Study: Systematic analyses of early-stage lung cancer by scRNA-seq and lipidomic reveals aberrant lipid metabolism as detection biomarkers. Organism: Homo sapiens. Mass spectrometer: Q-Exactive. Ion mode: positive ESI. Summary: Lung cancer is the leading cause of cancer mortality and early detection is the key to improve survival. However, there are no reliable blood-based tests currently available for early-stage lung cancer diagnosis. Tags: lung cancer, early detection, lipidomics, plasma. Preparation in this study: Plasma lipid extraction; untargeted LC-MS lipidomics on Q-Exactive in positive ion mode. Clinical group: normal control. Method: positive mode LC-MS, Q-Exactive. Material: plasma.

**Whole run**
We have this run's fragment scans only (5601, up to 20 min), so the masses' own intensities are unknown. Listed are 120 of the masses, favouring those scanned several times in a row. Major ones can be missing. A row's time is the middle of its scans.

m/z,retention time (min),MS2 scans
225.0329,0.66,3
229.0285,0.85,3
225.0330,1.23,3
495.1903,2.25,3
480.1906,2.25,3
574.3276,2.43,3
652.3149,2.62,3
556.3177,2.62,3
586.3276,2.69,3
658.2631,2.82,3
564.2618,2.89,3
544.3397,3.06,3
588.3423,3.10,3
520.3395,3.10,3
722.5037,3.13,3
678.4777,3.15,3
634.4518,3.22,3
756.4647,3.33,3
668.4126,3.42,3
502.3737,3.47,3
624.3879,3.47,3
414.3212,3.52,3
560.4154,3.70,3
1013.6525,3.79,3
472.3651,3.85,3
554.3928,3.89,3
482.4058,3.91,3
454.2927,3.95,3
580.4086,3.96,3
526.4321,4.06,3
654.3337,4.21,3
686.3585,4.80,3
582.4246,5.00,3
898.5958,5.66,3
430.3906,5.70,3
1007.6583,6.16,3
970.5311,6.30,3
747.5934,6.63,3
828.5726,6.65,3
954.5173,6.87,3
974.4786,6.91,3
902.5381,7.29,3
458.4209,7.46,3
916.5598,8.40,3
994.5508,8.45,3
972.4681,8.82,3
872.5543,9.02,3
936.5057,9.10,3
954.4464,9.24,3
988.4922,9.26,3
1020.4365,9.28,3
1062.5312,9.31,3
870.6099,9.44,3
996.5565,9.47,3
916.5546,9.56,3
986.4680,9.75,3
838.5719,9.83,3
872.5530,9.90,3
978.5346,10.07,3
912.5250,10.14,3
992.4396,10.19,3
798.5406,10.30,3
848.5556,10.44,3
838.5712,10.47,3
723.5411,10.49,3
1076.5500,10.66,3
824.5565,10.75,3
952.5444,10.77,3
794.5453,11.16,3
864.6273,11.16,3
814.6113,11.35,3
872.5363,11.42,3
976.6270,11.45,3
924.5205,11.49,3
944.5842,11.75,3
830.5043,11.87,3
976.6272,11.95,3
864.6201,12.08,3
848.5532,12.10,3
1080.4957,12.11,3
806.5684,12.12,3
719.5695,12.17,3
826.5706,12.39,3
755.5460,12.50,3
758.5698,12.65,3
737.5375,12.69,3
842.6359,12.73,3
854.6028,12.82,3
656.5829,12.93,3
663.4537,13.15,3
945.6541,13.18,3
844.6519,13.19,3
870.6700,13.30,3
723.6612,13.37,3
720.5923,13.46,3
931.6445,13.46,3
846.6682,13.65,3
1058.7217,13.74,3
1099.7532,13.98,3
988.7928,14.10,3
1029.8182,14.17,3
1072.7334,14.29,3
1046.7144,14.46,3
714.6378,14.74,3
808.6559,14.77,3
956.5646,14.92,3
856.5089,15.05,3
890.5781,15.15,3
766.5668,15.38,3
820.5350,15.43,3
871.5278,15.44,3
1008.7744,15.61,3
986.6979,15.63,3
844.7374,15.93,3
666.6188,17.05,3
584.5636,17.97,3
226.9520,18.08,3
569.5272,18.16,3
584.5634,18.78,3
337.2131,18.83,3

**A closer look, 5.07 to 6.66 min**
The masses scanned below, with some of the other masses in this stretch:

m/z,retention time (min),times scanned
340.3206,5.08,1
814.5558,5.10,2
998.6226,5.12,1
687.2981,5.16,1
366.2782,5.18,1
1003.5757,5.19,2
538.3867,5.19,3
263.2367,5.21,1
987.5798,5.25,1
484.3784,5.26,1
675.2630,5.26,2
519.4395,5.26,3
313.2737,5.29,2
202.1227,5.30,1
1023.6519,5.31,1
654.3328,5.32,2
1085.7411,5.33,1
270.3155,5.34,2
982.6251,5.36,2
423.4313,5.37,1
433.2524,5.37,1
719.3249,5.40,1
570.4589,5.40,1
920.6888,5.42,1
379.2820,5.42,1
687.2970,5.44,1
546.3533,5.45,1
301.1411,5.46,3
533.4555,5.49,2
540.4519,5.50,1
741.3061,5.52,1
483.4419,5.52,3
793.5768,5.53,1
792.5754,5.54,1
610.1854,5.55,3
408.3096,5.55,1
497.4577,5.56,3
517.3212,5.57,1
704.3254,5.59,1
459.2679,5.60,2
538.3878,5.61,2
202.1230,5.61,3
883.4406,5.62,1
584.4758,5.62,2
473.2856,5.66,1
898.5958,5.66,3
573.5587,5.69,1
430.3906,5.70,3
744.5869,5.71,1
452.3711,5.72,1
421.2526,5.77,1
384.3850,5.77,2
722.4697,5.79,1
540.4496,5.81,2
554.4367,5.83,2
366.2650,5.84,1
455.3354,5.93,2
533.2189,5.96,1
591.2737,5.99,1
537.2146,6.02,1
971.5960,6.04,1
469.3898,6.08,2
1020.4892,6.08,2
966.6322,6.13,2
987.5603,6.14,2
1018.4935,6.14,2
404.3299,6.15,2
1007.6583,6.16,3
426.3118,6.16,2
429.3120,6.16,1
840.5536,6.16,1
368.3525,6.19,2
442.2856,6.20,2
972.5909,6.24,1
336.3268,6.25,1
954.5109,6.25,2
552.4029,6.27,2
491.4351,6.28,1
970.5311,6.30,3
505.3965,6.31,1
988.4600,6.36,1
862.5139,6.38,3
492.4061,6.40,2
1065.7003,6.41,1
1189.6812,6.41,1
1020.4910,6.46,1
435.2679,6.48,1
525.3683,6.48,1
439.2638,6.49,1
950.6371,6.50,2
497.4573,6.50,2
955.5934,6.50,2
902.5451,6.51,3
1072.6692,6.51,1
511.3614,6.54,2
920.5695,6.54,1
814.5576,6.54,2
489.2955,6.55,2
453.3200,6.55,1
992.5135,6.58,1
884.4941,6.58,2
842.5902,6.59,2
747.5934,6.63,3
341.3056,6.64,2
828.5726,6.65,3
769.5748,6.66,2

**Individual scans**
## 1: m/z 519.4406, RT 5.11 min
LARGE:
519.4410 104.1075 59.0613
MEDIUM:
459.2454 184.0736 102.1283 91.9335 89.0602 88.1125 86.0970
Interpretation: Tentative composition C31H60NaO4+. Another ion of the same compound would help confirm this.

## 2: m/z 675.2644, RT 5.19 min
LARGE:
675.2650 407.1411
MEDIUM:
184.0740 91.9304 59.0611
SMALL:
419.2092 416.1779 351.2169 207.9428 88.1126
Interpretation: Tentative composition C33H50KO8P2+. Another ion of the same compound would help confirm this. Confidence 0.51.
Assigned peaks:
- 351.2169 C20H31O5+
- 675.2650 precursor

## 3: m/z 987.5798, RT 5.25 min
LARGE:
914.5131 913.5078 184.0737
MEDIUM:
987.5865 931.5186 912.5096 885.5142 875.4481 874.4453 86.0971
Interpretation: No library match. No formula scored well. Losses from the precursor: C4H8 to 931.5186. Small ions: 86.0971 C5H12N+.

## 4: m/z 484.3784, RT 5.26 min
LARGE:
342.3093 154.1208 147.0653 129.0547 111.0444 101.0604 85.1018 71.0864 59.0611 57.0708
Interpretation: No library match. No formula scored well. Small ions: 85.1018 C6H13+, 71.0864 C5H11+, 59.0611 C2H7N2+, 57.0708 C4H9+.

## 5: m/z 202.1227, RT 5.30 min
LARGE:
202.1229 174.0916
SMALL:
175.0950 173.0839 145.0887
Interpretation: [M+H]+ of C13H15NO; best candidate, uncertain: 6-ethoxy-2,4-dimethylquinoline, CCOc1ccc2nc(C)cc(C)c2c1. Confidence 0.67. Class: Quinolines and derivatives.
Possible structures for C13H15NO [M+H]+ (probability):
- 0.67 6-ethoxy-2,4-dimethylquinoline, CCOc1ccc2nc(C)cc(C)c2c1
- 0.33 not listed
Assigned peaks:
- 174.0916 C11H12NO+ (loss of C2H4)
- 202.1229 precursor

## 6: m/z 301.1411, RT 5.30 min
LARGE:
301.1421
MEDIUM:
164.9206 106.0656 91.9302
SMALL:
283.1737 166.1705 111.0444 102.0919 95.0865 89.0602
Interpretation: Tentative composition C16H22NaO4+. The call may need more than this one scan.

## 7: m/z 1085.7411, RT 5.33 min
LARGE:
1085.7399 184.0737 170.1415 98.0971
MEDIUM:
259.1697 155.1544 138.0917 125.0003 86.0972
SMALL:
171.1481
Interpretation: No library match. No formula scored well. Small ions: 155.1544 C9H19N2+, 98.0971 C6H12N+, 86.0972 C5H12N+.

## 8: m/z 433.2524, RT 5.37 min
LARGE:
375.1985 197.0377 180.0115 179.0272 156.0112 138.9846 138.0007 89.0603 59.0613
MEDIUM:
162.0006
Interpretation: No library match. Candidate ion formulas, none certain: C24H37N2O3S+ 0.25. Small ions: 89.0603 C4H9O2+, 59.0613 C2H7N2+. Commonly read as 89.0603 (polyethylene glycol unit), though other structures fit.

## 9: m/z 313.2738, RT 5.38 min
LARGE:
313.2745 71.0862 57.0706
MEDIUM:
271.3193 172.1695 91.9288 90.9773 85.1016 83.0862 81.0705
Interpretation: Likely the lipid MG 16:0 (C19H38O4, [M+H-H2O]+). Confidence 0.72.
Assigned peaks:
- 57.0706 C4H9+
- 71.0862 C5H11+
- 81.0705 C6H9+
- 83.0862 C6H11+
- 85.1016 C6H13+
- 313.2745 precursor

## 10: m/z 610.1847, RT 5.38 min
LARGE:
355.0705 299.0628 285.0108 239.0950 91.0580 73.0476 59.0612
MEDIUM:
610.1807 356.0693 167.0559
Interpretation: Likely siloxane background ion. Confidence 0.95.

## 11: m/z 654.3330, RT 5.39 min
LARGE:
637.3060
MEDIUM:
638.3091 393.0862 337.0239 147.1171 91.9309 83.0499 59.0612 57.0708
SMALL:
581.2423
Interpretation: [M+NH4]+ of C33H50O8P2; best candidate, uncertain: CC(C)(C)c1ccc(OP2(=O)OCC3(CO2)COP(=O)(Oc2ccc(C(C)(C)C)cc2C(C)(C)C)OC3)c(C(C)(C)C)c1. Confidence 0.62.
Possible structures for C33H50O8P2 [M+NH4]+ (probability):
- 0.62 CC(C)(C)c1ccc(OP2(=O)OCC3(CO2)COP(=O)(Oc2ccc(C(C)(C)C)cc2C(C)(C)C)OC3)c(C(C)(C)C)c1
- 0.38 not listed
Assigned peaks:
- 57.0708 C4H9+
- 83.0499 C5H7O+
- 147.1171 C11H15+
- 393.0862 C15H23O8P2+
- 581.2423 C29H43O8P2+ (loss of C4H11N)
- 637.3060 C33H51O8P2+ (loss of NH3)

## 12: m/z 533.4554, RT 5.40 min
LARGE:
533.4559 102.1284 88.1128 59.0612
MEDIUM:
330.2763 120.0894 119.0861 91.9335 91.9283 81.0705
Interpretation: Ion formula C32H62NaO4+; adduct and structure open. Another ion of the same compound would help confirm this. Much of the strong signal is not assigned to this ion.

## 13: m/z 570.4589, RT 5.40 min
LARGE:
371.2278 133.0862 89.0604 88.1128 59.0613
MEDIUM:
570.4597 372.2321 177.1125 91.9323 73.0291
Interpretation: Tentative composition C29H64NO9+. Confidence 0.61.
Assigned peaks:
- 73.0291 C3H5O2+
- 89.0604 C4H9O2+
- 133.0862 C6H13O3+
- 177.1125 C8H17O4+
- 371.2278 C16H35O9+
- 570.4597 precursor

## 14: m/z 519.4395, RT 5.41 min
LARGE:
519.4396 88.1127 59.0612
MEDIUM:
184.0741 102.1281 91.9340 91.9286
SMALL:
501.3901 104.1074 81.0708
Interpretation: Ion formula C31H60NaO4+; adduct and structure open. Another ion of the same compound would help confirm this. Much of the strong signal is not assigned to this ion.

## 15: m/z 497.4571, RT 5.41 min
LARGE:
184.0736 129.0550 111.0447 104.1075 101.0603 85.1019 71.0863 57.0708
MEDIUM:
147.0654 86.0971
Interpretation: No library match. No formula scored well. Small ions: 104.1075 C5H14NO+, 86.0971 C5H12N+, 85.1019 C6H13+, 71.0863 C5H11+, 57.0708 C4H9+. Commonly read as 104.1075 (choline), though other structures fit.

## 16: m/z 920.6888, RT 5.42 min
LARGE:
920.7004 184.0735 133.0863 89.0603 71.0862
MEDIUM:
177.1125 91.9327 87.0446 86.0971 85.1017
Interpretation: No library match. No formula scored well. Small ions: 89.0603 C4H9O2+, 87.0446 C4H7O2+, 86.0971 C5H12N+, 85.1017 C6H13+, 71.0862 C5H11+. Commonly read as 89.0603 (polyethylene glycol unit), though other structures fit.

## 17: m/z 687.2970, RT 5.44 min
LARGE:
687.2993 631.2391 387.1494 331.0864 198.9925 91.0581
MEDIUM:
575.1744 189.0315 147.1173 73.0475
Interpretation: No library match. No formula scored well. Losses from the precursor: C4H8 to 631.2391. Small ions: 147.1173 C11H15+.

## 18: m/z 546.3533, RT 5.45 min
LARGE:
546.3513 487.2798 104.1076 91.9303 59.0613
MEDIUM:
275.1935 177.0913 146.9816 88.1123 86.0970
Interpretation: Likely the lipid LPC 18:0 (C26H54NO7P, [M+Na]+). Confidence 0.75.
Assigned peaks:
- 86.0970 C5H12N+
- 88.1123 C5H14N+
- 104.1076 C5H14NO+
- 146.9816 C2H5NaO4P+
- 177.0913 C11H13O2+
- 487.2798 C23H45NaO7P+ (loss of C3H9N)
- 546.3513 precursor

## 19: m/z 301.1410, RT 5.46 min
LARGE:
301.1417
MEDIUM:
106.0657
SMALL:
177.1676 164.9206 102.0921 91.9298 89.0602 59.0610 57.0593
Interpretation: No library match. No formula scored well. Small ions: 106.0657 C7H8N+, 89.0602 C4H9O2+, 59.0610 C2H7N2+. Commonly read as 89.0602 (polyethylene glycol unit), though other structures fit.

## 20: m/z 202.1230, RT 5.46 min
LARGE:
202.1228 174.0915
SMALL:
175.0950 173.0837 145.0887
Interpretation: [M+H]+ of C13H15NO; best candidate, uncertain: 6-ethoxy-2,4-dimethylquinoline, CCOc1ccc2nc(C)cc(C)c2c1. Confidence 0.67. Class: Quinolines and derivatives.
Possible structures for C13H15NO [M+H]+ (probability):
- 0.67 6-ethoxy-2,4-dimethylquinoline, CCOc1ccc2nc(C)cc(C)c2c1
- 0.33 not listed
Assigned peaks:
- 174.0915 C11H12NO+ (loss of C2H4)
- 202.1228 precursor

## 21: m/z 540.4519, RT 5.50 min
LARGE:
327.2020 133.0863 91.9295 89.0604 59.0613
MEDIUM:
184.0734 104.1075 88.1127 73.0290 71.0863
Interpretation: Tentative composition C28H62NO8+. Confidence 0.54.
Assigned peaks:
- 71.0863 C5H11+
- 73.0290 C3H5O2+
- 327.2020 C14H31O8+

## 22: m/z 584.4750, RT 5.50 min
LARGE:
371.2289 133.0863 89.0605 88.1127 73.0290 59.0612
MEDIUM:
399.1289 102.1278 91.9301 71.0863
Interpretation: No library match. No formula scored well. Small ions: 102.1278 C6H16N+, 89.0605 C4H9O2+, 88.1127 C5H14N+, 73.0290 C3H5O2+, 71.0863 C5H11+, 59.0612 C2H7N2+. Commonly read as 89.0605 (polyethylene glycol unit), though other structures fit.

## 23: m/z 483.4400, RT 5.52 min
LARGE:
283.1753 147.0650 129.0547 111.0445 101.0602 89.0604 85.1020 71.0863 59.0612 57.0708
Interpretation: Ion C30H59O4+, likely [M+H]+ of C30H58O4; structure open. Confidence 0.75. Class: Fatty Acyls.
Possible structures for C30H58O4 [M+H]+ (probability):
- 0.07 bis(10-methylundecyl) hexanedioate, CC(C)CCCCCCCCCOC(=O)CCCCC(=O)OCCCCCCCCCC(C)C
- 0.04 didodecyl hexanedioate, CCCCCCCCCCCCOC(=O)CCCCC(=O)OCCCCCCCCCCCC
- 0.89 not listed
Assigned peaks:
- 57.0708 C4H9+
- 71.0863 C5H11+
- 85.1020 C6H13+
- 101.0602 C5H9O2+
- 111.0445 C6H7O2+
- 129.0547 C6H9O3+
- 147.0650 C6H11O4+

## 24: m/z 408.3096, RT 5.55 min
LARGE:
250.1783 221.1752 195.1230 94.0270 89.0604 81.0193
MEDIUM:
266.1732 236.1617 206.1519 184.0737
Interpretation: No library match. No formula scored well. Small ions: 89.0604 C4H9O2+. Commonly read as 89.0604 (polyethylene glycol unit), though other structures fit.

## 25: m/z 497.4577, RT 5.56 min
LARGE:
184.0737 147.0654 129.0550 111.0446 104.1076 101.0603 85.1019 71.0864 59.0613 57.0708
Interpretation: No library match. No formula scored well. Small ions: 104.1076 C5H14NO+, 85.1019 C6H13+, 71.0864 C5H11+, 59.0613 C2H7N2+, 57.0708 C4H9+. Commonly read as 104.1076 (choline), though other structures fit.

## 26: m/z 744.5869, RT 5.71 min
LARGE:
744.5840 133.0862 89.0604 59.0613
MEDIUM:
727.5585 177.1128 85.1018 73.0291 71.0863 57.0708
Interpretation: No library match. No formula scored well. Small ions: 89.0604 C4H9O2+, 85.1018 C6H13+, 73.0291 C3H5O2+, 71.0863 C5H11+, 59.0613 C2H7N2+, 57.0708 C4H9+. Commonly read as 89.0604 (polyethylene glycol unit), though other structures fit.

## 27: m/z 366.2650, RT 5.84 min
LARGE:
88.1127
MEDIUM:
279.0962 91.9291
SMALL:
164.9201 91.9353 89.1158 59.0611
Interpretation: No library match. Candidate ion formulas, none certain: C21H36NO4+ 0.55. Small ions: 88.1127 C5H14N+.

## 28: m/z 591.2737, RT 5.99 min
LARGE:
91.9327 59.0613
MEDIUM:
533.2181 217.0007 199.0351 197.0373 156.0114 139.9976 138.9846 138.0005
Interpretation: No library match. No formula scored well. Small ions: 59.0613 C2H7N2+.

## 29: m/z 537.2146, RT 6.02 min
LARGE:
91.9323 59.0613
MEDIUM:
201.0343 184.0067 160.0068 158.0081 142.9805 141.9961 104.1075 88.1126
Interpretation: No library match. No formula scored well. Small ions: 104.1075 C5H14NO+, 88.1126 C5H14N+, 59.0613 C2H7N2+. Commonly read as 104.1075 (choline), though other structures fit.

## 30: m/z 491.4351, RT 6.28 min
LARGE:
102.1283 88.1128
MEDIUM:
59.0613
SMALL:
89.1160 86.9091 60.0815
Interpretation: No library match. Candidate ion formulas, none certain: C34H55N2+ 0.69. If C34H55N2+: fragment formulas: 102.1283 C6H16N+, 88.1128 C5H14N+, 59.0613 C2H7N2+.

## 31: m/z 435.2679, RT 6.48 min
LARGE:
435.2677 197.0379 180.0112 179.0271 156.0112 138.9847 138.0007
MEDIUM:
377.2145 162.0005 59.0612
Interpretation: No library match. Candidate ion formulas, none certain: C24H39N2O3S+ 0.15. Small ions: 59.0612 C2H7N2+.

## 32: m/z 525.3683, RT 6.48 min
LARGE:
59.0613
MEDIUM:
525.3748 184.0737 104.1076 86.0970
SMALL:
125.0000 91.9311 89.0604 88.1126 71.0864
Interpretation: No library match. Candidate ion formulas, none certain: C25H54N2O7P+ 0.14. Small ions: 104.1076 C5H14NO+, 86.0970 C5H12N+, 59.0613 C2H7N2+. Commonly read as 104.1076 (choline), though other structures fit.

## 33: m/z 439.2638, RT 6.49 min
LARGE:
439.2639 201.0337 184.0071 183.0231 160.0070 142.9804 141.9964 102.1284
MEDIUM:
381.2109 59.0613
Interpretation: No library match. No formula scored well. Small ions: 102.1284 C6H16N+, 59.0613 C2H7N2+.

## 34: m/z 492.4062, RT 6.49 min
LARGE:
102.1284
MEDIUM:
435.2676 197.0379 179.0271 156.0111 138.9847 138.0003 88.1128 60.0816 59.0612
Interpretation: Ion formula C30H54NO4+; adduct and structure open. Confidence 0.93. Class: Benzene and substituted derivatives. This scan alone may not settle the call.

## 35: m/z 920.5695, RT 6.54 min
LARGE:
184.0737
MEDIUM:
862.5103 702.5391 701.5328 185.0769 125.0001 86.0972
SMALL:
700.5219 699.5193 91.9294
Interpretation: Tentative composition C50H83NO12P+. Confidence 0.61. Class: Glycerophospholipids.
Possible structures (probability):
- 0.05 CCC=CCC=CCC=CCC=CCC=CCC=CCCC(=O)OCC(COP(=O)(O)OCC[N+](C)(C)C)OC(=O)CCCC=CCC1C(O)CC(O)OC1C=CC(O)CCCCC as [M+H]+
- 0.04 CCC=CCC=CCC=CCC=CCC=CCC=CCCC(=O)OCC(COP(=O)(O)OCC[N+](C)(C)C)OC(=O)CCCCC(=O)CC1C(O)CC(O)C1C=CC(O)CCCCC as [M+H]+
- 0.03 CCC=CCC=CCC=CCC=CCC=CCC=CCCC(=O)OC(COC(=O)CCCC=CCC1C(O)CC(O)OC1C=CC(O)CCCCC)COP(=O)([O-])OCC[N+](C)(C)C as [M+H]+
- 0.88 not listed
Assigned peaks:
- 86.0972 C5H12N+
- 125.0001 C2H6O4P+

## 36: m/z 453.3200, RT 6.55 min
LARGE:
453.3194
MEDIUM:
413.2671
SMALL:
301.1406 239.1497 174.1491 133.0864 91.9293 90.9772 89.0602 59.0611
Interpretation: Tentative composition C24H46NaO6+. This scan alone may not settle the call.

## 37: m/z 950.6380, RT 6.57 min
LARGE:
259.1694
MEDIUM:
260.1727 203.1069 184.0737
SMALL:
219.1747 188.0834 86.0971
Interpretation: Tentative composition C56H88NO11+. Confidence 0.51.
Assigned peaks:
- 203.1069 C13H15O2+
- 259.1694 C17H23O2+

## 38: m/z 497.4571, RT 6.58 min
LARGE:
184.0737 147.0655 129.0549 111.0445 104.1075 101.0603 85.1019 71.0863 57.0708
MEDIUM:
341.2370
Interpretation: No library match. No formula scored well. Small ions: 104.1075 C5H14NO+, 85.1019 C6H13+, 71.0863 C5H11+, 57.0708 C4H9+. Commonly read as 104.1075 (choline), though other structures fit.

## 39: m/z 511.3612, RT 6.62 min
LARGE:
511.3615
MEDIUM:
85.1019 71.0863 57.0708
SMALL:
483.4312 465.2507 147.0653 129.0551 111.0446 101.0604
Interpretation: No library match. No formula scored well. Small ions: 85.1019 C6H13+, 71.0863 C5H11+, 57.0708 C4H9+.

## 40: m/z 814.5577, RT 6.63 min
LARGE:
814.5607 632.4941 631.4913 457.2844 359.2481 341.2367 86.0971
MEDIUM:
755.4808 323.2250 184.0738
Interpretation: A weak lead: PC 34:1;O2, C42H82NO10P, [M+Na]+. Confidence 0.53.
Assigned peaks:
- 86.0971 C5H12N+
- 323.2250 C19H31O4+
- 814.5607 precursor

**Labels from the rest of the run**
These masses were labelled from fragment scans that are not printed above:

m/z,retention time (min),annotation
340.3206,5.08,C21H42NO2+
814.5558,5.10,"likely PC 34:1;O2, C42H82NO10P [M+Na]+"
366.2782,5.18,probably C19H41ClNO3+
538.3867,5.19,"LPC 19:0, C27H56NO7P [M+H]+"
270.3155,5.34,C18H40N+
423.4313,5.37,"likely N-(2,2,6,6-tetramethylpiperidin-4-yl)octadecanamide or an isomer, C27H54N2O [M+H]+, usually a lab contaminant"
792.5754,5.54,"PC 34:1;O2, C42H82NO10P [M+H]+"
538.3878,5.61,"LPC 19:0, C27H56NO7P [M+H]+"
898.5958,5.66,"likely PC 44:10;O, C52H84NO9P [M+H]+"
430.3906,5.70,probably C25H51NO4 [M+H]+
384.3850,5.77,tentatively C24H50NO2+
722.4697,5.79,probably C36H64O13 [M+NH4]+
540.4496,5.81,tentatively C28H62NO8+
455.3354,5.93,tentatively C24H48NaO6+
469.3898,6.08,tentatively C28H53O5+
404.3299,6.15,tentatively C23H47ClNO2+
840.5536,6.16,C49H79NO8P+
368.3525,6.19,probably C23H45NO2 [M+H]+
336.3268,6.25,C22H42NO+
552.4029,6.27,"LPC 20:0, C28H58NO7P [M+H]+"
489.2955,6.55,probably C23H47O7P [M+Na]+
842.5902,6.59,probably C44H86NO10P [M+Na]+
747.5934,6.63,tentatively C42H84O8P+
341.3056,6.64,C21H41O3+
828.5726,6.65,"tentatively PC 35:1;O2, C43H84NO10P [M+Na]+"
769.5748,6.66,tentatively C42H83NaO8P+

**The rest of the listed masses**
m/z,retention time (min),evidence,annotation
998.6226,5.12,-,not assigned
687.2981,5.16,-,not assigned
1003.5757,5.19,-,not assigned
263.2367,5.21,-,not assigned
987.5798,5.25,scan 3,not assigned
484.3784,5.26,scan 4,not assigned
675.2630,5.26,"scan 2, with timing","probably [M+K]+ of the molecule that gives 654.3328 (C33H50O8P2), usually a lab contaminant"
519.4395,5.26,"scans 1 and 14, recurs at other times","tentatively C31H60NaO4+ (perhaps background, or a peak's tail)"
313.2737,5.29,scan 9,"likely MG 16:0, C19H38O4 [M+H-H2O]+"
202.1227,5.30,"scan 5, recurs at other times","tentatively 6-ethoxy-2,4-dimethylquinoline, C13H15NO [M+H]+ (perhaps background, or a peak's tail)"
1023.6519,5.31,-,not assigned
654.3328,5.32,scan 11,"tentatively CC(C)(C)c1ccc(OP2(=O)OCC3(CO2)COP(=O)(Oc2ccc(C(C)(C)C)cc2C(C)(C)C)OC3)c(C(C)(C)C)c1, C33H50O8P2 [M+NH4]+, usually a lab contaminant"
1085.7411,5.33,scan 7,not assigned
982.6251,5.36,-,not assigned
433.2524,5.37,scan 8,not assigned
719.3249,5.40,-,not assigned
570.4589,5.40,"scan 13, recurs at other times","tentatively C29H64NO9+ (perhaps background, or a peak's tail)"
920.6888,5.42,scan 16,not assigned
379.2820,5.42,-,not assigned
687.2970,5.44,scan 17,not assigned
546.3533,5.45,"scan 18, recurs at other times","likely LPC 18:0, C26H54NO7P [M+Na]+ (perhaps background, or a peak's tail)"
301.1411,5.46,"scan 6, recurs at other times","tentatively C16H22NaO4+ (perhaps background, or a peak's tail)"
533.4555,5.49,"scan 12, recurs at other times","probably C32H62NaO4+ (the spectrum may be mixed) (perhaps background, or a peak's tail)"
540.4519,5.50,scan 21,tentatively C28H62NO8+
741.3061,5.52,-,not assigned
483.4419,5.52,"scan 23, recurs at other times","probably C30H58O4 [M+H]+ (perhaps background, or a peak's tail)"
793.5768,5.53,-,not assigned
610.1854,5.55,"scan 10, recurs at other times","probably a siloxane background ion (perhaps background, or a peak's tail)"
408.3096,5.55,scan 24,not assigned
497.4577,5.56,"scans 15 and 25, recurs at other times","not assigned (perhaps background, or a peak's tail)"
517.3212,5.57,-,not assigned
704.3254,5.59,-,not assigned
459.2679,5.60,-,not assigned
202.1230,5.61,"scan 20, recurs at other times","tentatively 6-ethoxy-2,4-dimethylquinoline, C13H15NO [M+H]+ (perhaps background, or a peak's tail)"
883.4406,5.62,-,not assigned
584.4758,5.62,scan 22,not assigned
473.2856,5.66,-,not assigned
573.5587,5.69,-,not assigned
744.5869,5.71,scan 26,not assigned
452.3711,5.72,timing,probably [M+Na]+ of the molecule that gives 430.3906 (C25H51NO4)
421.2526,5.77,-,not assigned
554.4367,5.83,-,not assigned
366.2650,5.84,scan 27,not assigned
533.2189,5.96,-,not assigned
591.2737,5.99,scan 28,not assigned
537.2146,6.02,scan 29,not assigned
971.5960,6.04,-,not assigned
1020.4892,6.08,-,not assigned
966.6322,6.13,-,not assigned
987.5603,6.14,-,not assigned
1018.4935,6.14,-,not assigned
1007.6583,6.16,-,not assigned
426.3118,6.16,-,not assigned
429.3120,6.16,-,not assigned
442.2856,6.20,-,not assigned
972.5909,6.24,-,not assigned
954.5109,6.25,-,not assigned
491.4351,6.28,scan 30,not assigned
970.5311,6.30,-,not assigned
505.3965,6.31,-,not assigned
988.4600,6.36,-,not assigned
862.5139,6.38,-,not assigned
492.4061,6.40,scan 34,probably C30H54NO4+
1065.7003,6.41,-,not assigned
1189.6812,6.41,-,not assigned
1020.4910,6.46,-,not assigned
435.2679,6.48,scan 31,not assigned
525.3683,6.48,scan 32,not assigned
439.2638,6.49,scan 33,not assigned
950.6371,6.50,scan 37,tentatively C56H88NO11+
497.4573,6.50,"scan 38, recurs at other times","not assigned (perhaps background, or a peak's tail)"
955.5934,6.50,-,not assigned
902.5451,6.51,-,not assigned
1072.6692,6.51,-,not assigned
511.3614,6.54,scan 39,not assigned
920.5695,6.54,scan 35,tentatively C50H83NO12P+
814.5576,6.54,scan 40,"tentatively PC 34:1;O2, C42H82NO10P [M+Na]+"
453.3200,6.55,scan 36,tentatively C24H46NaO6+
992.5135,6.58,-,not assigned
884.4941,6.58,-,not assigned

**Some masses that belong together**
- At 5.32 min, 2 masses probably come from one molecule, tentatively CC(C)(C)c1ccc(OP2(=O)OCC3(CO2)COP(=O)(Oc2ccc(C(C)(C)C)cc2C(C)(C)C)OC3)c(C(C)(C)C)c1 (C33H50O8P2), usually a lab contaminant: 654.3328 [M+NH4]+ and 675.2630 [M+K]+.
- At 5.70 min, 2 masses probably come from one molecule, C25H51NO4: 430.3906 [M+H]+ and 452.3711 [M+Na]+.